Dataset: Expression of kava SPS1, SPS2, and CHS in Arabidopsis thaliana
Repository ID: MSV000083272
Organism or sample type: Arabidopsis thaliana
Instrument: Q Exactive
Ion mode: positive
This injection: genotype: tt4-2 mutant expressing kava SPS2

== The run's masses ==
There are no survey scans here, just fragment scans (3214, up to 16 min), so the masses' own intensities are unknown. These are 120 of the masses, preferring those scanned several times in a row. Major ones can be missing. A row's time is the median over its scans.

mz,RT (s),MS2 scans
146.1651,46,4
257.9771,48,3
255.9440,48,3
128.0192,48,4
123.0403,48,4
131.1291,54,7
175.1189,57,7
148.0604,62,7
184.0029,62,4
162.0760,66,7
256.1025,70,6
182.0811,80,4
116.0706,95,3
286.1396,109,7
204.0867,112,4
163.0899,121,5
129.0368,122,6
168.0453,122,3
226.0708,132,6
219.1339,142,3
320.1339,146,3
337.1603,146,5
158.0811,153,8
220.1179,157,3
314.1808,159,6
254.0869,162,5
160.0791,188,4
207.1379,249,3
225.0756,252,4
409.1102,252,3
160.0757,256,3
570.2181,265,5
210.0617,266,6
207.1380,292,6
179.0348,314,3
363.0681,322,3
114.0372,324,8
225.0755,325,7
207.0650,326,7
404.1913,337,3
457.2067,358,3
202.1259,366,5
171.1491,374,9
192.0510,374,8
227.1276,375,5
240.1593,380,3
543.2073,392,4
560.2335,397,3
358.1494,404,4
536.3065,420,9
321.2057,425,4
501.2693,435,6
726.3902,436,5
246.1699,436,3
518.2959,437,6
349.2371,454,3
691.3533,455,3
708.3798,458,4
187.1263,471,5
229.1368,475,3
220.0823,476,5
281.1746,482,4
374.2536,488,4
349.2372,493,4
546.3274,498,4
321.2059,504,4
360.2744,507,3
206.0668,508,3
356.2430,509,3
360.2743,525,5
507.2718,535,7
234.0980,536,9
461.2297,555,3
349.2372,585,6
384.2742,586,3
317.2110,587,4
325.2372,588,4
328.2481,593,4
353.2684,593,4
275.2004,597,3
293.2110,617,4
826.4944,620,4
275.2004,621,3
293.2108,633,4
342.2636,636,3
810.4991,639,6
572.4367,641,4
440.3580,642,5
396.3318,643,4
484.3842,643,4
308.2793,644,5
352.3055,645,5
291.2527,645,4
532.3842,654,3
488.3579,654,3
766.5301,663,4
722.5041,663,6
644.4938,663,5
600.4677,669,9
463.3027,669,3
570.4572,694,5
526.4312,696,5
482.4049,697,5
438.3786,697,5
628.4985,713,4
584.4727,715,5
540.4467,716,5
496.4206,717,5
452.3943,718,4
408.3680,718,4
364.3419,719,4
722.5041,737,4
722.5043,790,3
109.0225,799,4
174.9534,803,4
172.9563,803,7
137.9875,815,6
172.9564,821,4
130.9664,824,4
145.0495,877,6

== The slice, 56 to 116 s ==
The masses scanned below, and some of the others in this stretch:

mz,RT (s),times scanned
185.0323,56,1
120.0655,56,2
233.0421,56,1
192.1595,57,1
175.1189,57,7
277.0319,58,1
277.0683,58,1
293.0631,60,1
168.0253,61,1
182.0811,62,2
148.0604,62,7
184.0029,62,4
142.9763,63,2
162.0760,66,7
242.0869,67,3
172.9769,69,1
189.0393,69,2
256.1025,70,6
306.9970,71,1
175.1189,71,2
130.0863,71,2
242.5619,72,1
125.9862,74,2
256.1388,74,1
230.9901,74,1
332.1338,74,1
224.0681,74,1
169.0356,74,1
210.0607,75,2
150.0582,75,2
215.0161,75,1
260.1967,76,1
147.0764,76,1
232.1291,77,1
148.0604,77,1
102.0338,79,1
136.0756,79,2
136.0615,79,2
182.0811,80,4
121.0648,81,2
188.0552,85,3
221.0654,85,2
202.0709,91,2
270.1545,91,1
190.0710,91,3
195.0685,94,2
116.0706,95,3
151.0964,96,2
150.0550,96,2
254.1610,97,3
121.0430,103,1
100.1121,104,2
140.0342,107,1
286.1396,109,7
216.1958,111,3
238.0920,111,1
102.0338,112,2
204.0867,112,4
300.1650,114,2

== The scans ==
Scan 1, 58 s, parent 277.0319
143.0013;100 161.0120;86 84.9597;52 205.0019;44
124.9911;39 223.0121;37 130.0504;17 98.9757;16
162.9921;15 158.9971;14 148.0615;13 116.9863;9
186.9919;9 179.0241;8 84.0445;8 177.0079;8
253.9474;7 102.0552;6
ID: Best ion formula, uncertain: C8H14KO8+. This ion alone may not settle the call. Some main peaks are unassigned, so the spectrum may be mixed.

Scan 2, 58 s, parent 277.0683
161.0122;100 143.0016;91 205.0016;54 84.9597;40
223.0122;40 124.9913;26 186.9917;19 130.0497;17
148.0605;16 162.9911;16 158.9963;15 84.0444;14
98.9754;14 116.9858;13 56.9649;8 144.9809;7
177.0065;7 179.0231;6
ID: Reads as calcium adduct ion (CaC6H18N2O6Na+).

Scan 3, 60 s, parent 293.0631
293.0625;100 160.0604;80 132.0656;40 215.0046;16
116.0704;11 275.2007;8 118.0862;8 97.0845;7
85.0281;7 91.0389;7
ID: Fragments with one fitting formula: 160.0604 C6H10NO4+, 132.0656 C5H10NO3+, 118.0862 C5H12NO2+, 116.0704 C5H10NO2+, 91.0389 C3H7O3+, 85.0281 C4H5O2+.

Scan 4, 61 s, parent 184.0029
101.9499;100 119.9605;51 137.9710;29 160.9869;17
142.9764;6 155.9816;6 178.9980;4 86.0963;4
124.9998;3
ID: Reads as inorganic or metal-containing ion.

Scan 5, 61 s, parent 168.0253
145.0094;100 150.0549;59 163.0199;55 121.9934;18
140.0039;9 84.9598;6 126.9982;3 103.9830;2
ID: Reads as magnesium adduct ion (MgC4H6N3O3+).

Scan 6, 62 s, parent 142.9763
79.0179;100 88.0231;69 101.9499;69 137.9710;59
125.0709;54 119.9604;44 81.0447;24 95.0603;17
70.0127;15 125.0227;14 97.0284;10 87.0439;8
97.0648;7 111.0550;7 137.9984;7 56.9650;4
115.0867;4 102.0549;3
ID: Unknown.

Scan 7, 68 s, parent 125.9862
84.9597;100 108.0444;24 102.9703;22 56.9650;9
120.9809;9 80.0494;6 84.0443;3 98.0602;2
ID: Reads as calcium adduct ion (CaC3H4NO2+).

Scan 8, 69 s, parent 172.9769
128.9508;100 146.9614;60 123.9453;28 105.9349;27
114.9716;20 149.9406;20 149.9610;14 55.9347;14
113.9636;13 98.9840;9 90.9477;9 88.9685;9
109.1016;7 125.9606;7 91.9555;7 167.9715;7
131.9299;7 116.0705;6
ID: Reads as inorganic or metal-containing ion.

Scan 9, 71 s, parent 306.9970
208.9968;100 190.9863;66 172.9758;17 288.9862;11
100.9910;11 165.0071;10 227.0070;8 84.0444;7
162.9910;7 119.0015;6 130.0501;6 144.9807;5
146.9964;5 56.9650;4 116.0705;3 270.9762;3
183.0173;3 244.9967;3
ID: Reads as calcium adduct ion (CaC8H11O10+).

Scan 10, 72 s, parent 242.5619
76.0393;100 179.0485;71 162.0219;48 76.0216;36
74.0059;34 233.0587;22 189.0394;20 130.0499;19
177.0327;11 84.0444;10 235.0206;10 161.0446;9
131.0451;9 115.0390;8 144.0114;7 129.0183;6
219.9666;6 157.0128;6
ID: No annotation.

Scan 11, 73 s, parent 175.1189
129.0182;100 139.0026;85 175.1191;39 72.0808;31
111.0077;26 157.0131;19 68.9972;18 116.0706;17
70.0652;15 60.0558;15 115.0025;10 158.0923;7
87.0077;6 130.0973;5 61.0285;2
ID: Composition C6H15N4O2+; not identified further. Some main peaks are unassigned, so the spectrum may be mixed.

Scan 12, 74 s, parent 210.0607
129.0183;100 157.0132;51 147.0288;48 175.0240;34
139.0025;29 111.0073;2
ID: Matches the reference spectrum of Citric acid. Formula C6H8O7, ion [M+NH4]+, structure O=C(O)CC(O)(CC(=O)O)C(=O)O. Compound class: Organic acids and derivatives > Carboxylic acids and derivatives.
Peak assignments: 175.0240 C6H7O6+ (loss of H2O + NH3) | 157.0132 C6H5O5+ (loss of 2 H2O + NH3) | 147.0288 C5H7O5+ (loss of CH5NO2) | 129.0183 C5H5O4+ | 111.0073 C5H3O3+

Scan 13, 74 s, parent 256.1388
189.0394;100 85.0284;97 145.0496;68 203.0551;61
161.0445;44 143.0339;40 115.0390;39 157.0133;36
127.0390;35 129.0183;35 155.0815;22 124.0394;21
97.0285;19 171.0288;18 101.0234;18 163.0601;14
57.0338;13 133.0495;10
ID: Composition C9H22NO7+; not identified further. This ion alone may not settle the call.
Peak assignments: 163.0601 C6H11O5+ | 161.0445 C6H9O5+ | 145.0496 C6H9O4+ | 143.0339 C6H7O4+ | 133.0495 C5H9O4+ | 129.0183 C5H5O4+ | 127.0390 C6H7O3+ | 115.0390 C5H7O3+ | 101.0234 C4H5O3+ | 97.0285 C5H5O2+ | 85.0284 C4H5O2+ | 57.0338 C3H5O+

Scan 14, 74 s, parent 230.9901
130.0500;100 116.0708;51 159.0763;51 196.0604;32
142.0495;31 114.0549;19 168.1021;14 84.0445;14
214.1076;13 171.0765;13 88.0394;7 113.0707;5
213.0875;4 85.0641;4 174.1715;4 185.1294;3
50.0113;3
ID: Appears at about the same time as scan 12, and together they fit one molecule, C6H8O7, as [M+NH4]+ there and [M+K]+ here. So this ion is probably C6H8KO7+.

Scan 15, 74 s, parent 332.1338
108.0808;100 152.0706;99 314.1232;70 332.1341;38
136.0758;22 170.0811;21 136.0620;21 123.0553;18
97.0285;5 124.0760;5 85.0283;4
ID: [M+H]+ of C14H21NO8; a weak lead is Pyridoxine + O-Hex, Cc1ncc(COC2OC(CO)C(O)C(O)C2O)c(CO)c1O or something close to it. Class: Pyridines and derivatives.
Ranked candidates for C14H21NO8 [M+H]+: Pyridoxine + O-Hex, Cc1ncc(COC2OC(CO)C(O)C(O)C2O)c(CO)c1O 0.24 | Cc1ncc(COCC2OC(O)C(O)C(O)C2O)c(CO)c1O 0.06 | Cc1ncc(COC2(CO)OC(CO)C(O)C2O)c(CO)c1O 0.04 | not listed 0.66
Peak assignments: 332.1341 precursor | 314.1232 C14H20NO7+ (loss of H2O) | 170.0811 C8H12NO3+ | 152.0706 C8H10NO2+ | 136.0758 C8H10NO+ | 124.0760 C7H10NO+ | 108.0808 C7H10N+ | 97.0285 C5H5O2+

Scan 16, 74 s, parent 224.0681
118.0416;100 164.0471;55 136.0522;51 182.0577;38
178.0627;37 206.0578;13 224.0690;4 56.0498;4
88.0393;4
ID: Likely formula C7H14NO5P ([M+H]+, ion C7H15NO5P+). Class: Carboxylic acids and derivatives.
Ranked candidates for C7H14NO5P [M+H]+: N-acetylphosphinothricin, CC(=O)NC(CCP(C)(=O)O)C(=O)O 0.39 | not listed 0.61
Peak assignments: 224.0690 precursor | 206.0578 C7H13NO4P+ (loss of H2O) | 182.0577 C5H13NO4P+ (loss of C2H2O) | 178.0627 C6H13NO3P+ (loss of CH2O2) | 164.0471 C5H11NO3P+ (loss of C2H4O2) | 56.0498 C3H6N+

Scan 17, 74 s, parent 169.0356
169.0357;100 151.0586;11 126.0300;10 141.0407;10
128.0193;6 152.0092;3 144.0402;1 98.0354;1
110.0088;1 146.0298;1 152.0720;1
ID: Composition C5H5N4O3+; not identified further. Class: Imidazopyrimidines.
Peak assignments: 169.0357 precursor | 141.0407 C4H5N4O2+ (loss of CO) | 126.0300 C4H4N3O2+ (loss of HNCO) | 98.0354 C3H4N3O+ (loss of C2HNO2)

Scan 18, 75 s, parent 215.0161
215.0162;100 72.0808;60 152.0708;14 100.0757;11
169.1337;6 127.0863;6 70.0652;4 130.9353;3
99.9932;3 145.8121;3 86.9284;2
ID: Appears at about the same time as scan 12, and together they fit one molecule, C6H8O7, as [M+NH4]+ there and [M+Na]+ here. So this ion is probably C6H8NaO7+.

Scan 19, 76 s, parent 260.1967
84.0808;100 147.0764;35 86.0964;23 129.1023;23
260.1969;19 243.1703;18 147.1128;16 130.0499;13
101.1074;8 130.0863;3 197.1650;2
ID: [M+H]+ of C12H25N3O3; a weak lead is H-Lys-Leu-OH, CC(C)CC(NC(=O)C(N)CCCCN)C(=O)O or something close to it. Class: Carboxylic acids and derivatives.
Peak assignments: 260.1969 precursor | 243.1703 C12H23N2O3+ (loss of NH3) | 147.1128 C6H15N2O2+ | 147.0764 C5H11N2O3+ | 130.0499 C5H8NO3+ | 129.1023 C6H13N2O+ | 101.1074 C5H13N2+ | 86.0964 C5H12N+ | 84.0808 C5H10N+

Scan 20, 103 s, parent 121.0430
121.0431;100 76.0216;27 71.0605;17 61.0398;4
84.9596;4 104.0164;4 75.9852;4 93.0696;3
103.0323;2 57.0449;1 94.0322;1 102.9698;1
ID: Likely formula C3H8N2OS ([M+H]+, ion C3H9N2OS+).
Ranked candidates for C3H8N2OS [M+H]+: 1-ethyl-1-sulfanylurea, CCN(S)C(N)=O 0.11 | CN(C)C(=N)SO (in silico) 0.11 | not listed 0.78
Peak assignments: 121.0431 precursor | 104.0164 C3H6NOS+ (loss of NH3) | 103.0323 C3H7N2S+ (loss of H2O) | 76.0216 C2H6NS+ (loss of CH3NO) | 75.9852 CH2NOS+ (loss of C2H7N) | 71.0605 C3H7N2+ (loss of H2OS)

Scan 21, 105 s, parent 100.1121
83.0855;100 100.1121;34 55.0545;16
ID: Composition C6H14N+; not identified further. Class: Organonitrogen compounds.
Peak assignments: 100.1121 precursor | 83.0855 C6H11+ (loss of NH3) | 55.0545 C4H7+ (loss of C2H7N)

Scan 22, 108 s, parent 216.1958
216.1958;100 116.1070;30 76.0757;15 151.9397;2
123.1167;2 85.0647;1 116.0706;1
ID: Composition C12H26NO2+; not identified further.
Peak assignments: 216.1958 precursor | 123.1167 C9H15+ | 116.1070 C6H14NO+ | 85.0647 C5H9O+ | 76.0757 C3H10NO+

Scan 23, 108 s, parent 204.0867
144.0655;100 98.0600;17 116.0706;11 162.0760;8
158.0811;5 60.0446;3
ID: Likely formula C8H13NO5 ([M+H]+, ion C8H14NO5+). Class: Carboxylic acids and derivatives.
Ranked candidates for C8H13NO5 [M+H]+: N2-Acetyl-aminoadipate, CC(=O)NC(CCCC(=O)O)C(=O)O 0.26 | not listed 0.74
Peak assignments: 162.0760 C6H12NO4+ (loss of C2H2O) | 158.0811 C7H12NO3+ (loss of CH2O2) | 144.0655 C6H10NO3+ (loss of C2H4O2) | 116.0706 C5H10NO2+ (loss of C3H4O3) | 98.0600 C5H8NO+

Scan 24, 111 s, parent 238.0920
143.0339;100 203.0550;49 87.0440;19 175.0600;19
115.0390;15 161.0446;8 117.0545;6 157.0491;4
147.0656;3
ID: Likely formula C8H12O7 ([M+NH4]+, ion C8H16NO7+).
Ranked candidates for C8H12O7 [M+NH4]+: dimethyl (2R)-2-(formyloxymethyl)-2-hydroxybutanedioate, COC(=O)CC(O)(COC=O)C(=O)OC 0.07 | dimethyl citrate, COC(=O)CC(O)(CC(=O)O)C(=O)OC 0.06 | not listed 0.87
Peak assignments: 203.0550 C8H11O6+ (loss of H2O + NH3) | 175.0600 C7H11O5+ (loss of CH5NO2) | 161.0446 C6H9O5+ (loss of C2H7NO2) | 143.0339 C6H7O4+ | 117.0545 C5H9O3+ | 115.0390 C5H7O3+ | 87.0440 C4H7O2+

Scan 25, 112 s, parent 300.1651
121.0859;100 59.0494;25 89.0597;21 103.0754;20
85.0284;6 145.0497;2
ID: Composition C11H26NO8+; not identified further.
Peak assignments: 121.0859 C5H13O3+ | 103.0754 C5H11O2+ | 89.0597 C4H9O2+ | 85.0284 C4H5O2+ | 59.0494 C3H7O+

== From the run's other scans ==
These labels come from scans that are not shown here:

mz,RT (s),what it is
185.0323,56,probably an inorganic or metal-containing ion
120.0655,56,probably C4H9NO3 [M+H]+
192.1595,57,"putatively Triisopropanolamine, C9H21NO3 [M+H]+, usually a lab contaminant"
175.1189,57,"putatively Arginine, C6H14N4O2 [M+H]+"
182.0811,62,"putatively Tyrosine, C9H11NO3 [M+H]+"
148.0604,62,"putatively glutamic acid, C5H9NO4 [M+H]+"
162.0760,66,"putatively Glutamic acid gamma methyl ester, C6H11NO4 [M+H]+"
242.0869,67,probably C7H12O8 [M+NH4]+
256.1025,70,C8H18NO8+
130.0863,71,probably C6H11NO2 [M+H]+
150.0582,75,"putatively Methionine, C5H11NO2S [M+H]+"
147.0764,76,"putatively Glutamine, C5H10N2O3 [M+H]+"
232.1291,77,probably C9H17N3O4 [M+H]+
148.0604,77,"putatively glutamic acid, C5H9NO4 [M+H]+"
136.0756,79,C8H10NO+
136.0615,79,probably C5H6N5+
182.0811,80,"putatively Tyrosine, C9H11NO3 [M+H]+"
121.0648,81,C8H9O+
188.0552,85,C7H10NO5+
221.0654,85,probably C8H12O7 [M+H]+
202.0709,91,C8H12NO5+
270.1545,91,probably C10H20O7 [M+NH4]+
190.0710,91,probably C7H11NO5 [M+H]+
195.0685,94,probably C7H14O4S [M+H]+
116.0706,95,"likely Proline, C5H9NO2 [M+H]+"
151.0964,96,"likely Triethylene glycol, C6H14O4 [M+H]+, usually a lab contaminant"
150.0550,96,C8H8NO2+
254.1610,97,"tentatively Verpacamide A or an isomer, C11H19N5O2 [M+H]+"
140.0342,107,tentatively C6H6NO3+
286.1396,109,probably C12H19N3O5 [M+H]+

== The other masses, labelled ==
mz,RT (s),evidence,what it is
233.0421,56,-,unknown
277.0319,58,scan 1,tentatively C8H14KO8+ (the spectrum may be mixed)
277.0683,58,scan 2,probably a calcium adduct ion
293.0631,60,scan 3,unknown
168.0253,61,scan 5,probably a magnesium adduct ion
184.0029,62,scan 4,probably an inorganic or metal-containing ion
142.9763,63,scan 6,unknown
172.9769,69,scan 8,probably an inorganic or metal-containing ion
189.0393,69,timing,probably [M+H-2H2O]+ of the molecule that gives 242.0869 (C7H12O8)
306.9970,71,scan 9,probably a calcium adduct ion
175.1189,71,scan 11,probably C6H15N4O2+ (the spectrum may be mixed)
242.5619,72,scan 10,unknown
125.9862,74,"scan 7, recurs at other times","probably a calcium adduct ion (perhaps background, or a peak's tail)"
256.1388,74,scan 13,probably C9H22NO7+
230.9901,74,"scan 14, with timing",probably [M+K]+ of the molecule that gives 210.0607 (putatively Citric acid)
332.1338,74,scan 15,"tentatively Pyridoxine + O-Hex or an isomer, C14H21NO8 [M+H]+"
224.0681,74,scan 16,probably C7H14NO5P [M+H]+
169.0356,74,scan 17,C5H5N4O3+
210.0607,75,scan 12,"putatively Citric acid, C6H8O7 [M+NH4]+"
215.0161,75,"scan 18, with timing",probably [M+Na]+ of the molecule that gives 210.0607 (putatively Citric acid)
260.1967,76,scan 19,"tentatively H-Lys-Leu-OH or an isomer, C12H25N3O3 [M+H]+"
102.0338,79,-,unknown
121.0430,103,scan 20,probably C3H8N2OS [M+H]+
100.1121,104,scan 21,C6H14N+
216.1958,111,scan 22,C12H26NO2+
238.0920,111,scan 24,probably C8H12O7 [M+NH4]+
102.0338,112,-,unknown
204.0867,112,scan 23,probably C8H13NO5 [M+H]+
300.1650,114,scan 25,C11H26NO8+

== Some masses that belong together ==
- At 67 s, 2 masses probably come from one molecule, C7H12O8: 242.0869 [M+NH4]+ and 189.0393 [M+H-2H2O]+.
- At 75 s, 3 masses probably come from one molecule, putatively Citric acid (C6H8O7): 210.0607 [M+NH4]+, 215.0161 [M+Na]+ and 230.9901 [M+K]+.